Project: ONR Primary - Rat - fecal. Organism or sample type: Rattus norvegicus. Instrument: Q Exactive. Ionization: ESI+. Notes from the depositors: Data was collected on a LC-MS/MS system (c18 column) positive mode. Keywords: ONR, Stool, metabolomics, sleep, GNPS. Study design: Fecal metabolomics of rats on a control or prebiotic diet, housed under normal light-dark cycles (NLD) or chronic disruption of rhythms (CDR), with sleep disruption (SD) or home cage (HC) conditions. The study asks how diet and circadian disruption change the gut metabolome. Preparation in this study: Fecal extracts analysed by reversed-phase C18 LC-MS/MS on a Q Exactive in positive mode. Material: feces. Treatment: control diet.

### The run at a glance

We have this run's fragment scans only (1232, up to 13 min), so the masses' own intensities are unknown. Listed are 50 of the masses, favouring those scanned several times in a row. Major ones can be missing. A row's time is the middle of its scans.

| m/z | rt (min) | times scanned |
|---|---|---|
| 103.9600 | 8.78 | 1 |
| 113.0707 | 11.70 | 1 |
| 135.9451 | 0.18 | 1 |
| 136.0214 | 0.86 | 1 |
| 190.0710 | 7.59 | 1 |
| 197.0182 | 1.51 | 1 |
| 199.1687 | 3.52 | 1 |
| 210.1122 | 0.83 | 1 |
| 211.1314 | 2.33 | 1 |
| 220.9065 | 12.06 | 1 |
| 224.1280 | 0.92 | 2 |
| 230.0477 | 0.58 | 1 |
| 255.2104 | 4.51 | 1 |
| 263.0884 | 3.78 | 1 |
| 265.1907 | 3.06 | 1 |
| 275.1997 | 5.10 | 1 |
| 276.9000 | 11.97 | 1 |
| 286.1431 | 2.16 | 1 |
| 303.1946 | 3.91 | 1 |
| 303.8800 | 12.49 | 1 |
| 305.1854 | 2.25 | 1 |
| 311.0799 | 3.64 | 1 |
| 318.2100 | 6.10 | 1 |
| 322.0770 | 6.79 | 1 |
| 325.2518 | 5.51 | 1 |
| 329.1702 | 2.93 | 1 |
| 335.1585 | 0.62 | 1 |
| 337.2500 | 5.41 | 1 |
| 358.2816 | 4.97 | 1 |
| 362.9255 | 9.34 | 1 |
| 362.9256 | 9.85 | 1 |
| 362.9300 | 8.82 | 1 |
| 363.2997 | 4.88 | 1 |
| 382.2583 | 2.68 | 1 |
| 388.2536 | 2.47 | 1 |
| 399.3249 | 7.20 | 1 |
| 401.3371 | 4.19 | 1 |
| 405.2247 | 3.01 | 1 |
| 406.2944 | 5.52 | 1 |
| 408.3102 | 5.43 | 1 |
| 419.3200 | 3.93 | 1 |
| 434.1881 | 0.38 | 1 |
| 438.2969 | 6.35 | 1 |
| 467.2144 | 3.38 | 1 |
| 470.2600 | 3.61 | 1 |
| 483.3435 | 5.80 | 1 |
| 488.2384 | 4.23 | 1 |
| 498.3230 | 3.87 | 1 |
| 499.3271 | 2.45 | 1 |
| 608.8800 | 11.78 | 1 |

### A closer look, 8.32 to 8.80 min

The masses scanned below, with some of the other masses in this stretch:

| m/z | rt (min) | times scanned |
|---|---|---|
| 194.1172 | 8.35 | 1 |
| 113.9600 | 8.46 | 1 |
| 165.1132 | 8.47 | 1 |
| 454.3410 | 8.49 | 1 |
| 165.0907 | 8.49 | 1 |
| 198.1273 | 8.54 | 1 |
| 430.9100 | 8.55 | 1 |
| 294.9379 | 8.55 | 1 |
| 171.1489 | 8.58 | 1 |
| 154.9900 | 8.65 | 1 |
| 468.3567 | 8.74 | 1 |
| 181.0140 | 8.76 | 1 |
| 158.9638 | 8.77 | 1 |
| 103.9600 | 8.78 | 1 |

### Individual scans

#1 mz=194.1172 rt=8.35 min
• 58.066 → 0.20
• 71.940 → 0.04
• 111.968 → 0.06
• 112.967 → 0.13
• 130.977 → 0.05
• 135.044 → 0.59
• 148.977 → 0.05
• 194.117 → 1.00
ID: C11H16NO2+; most likely C11H16NO2 as [M]+. No structure assigned. Confidence 0.74.
Fragment ions:
- m/z 58.066 C3H8N+ (C8H8O2 lost)
- m/z 135.044 C8H7O2+ (C3H9N lost)
- m/z 194.117 C11H16NO2+ (precursor)
Candidates for C11H16NO2 [M]+, with the chance of each:
- (4-carboxyphenyl)methyl-trimethylazanium, C[N+](C)(C)Cc1ccc(C(=O)O)cc1 (53%)
- not listed (47%)

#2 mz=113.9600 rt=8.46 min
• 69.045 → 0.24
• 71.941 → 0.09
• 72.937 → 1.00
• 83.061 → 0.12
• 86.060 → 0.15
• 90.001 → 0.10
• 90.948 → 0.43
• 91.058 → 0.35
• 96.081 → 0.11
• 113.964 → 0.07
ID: Likely inorganic or metal-containing ion. A better scan would help confirm this. Confidence 0.77.

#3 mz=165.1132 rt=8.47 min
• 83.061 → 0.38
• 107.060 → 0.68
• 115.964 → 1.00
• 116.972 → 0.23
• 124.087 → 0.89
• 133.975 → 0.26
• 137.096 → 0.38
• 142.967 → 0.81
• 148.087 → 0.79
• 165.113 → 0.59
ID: Tentative composition C8H13N4+.

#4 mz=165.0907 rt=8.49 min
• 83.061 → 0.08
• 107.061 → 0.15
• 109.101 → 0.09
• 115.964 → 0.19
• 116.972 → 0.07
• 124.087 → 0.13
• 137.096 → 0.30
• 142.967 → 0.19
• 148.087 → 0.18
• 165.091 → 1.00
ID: Tentatively Duroquinone, CC1=C(C)C(=O)C(C)=C(C)C1=O (C10H12O2, [M+H]+).

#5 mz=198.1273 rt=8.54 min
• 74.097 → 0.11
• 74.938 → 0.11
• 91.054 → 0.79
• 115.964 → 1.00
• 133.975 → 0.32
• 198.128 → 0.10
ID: The ion is C14H16N+. Some main peaks are unassigned, so the spectrum may be mixed.

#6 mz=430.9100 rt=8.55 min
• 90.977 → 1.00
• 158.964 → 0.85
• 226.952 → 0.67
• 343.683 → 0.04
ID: Likely salt cluster ion. Confidence 0.80.

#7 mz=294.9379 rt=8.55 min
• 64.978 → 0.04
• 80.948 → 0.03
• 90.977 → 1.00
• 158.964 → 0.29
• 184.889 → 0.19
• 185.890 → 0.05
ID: Likely salt cluster ion. Confidence 0.80.

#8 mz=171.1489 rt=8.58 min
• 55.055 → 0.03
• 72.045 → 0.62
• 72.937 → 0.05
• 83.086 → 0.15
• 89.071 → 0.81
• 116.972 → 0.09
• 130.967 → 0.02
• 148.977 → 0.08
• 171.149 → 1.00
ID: Tentatively 3-Cyclohexyl-1,1-dimethylurea, CN(C)C(=O)NC1CCCCC1 (C9H18N2O, [M+H]+). Confidence 0.58.
Fragment ions:
- m/z 55.055 C4H7+ (C5H12N2O lost)
- m/z 72.045 C3H6NO+ (C6H13N lost)
- m/z 83.086 C6H11+ (C3H8N2O lost)
- m/z 89.071 C3H9N2O+ (C6H10 lost)
- m/z 171.149 C9H19N2O+ (precursor)
Candidates for C9H18N2O [M+H]+, with the chance of each:
- 3-Cyclohexyl-1,1-dimethylurea, CN(C)C(=O)NC1CCCCC1 (58%)
- not listed (42%)

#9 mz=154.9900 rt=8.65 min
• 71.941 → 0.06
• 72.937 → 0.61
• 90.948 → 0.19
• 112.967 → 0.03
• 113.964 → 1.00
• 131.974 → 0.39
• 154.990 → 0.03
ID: Likely inorganic or metal-containing ion. Confidence 0.80.

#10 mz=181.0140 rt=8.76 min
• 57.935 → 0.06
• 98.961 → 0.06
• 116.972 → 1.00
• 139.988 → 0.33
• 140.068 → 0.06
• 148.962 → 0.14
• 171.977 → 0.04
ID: Likely inorganic or metal-containing ion. Confidence 0.80.

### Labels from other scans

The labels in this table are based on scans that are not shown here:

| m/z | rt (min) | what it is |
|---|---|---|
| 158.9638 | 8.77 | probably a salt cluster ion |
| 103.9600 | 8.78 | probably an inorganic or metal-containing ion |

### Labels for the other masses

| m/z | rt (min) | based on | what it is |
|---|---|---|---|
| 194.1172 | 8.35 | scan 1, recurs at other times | probably C11H16NO2 [M]+ (perhaps background, or a peak's tail) |
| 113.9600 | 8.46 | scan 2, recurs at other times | probably an inorganic or metal-containing ion (perhaps background, or a peak's tail) |
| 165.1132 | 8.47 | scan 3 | tentatively C8H13N4+ |
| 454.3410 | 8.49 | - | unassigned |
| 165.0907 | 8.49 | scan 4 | tentatively Duroquinone, C10H12O2 [M+H]+ |
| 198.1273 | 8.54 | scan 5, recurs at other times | probably C14H16N+ (the spectrum may be mixed) (perhaps background, or a peak's tail) |
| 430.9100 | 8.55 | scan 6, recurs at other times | probably a salt cluster ion (perhaps background, or a peak's tail) |
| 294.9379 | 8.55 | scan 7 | probably a salt cluster ion |
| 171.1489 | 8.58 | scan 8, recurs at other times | tentatively 3-Cyclohexyl-1,1-dimethylurea, C9H18N2O [M+H]+ (perhaps background, or a peak's tail) |
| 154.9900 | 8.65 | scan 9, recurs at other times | probably an inorganic or metal-containing ion (perhaps background, or a peak's tail) |
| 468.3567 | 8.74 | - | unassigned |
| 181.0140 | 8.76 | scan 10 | probably an inorganic or metal-containing ion |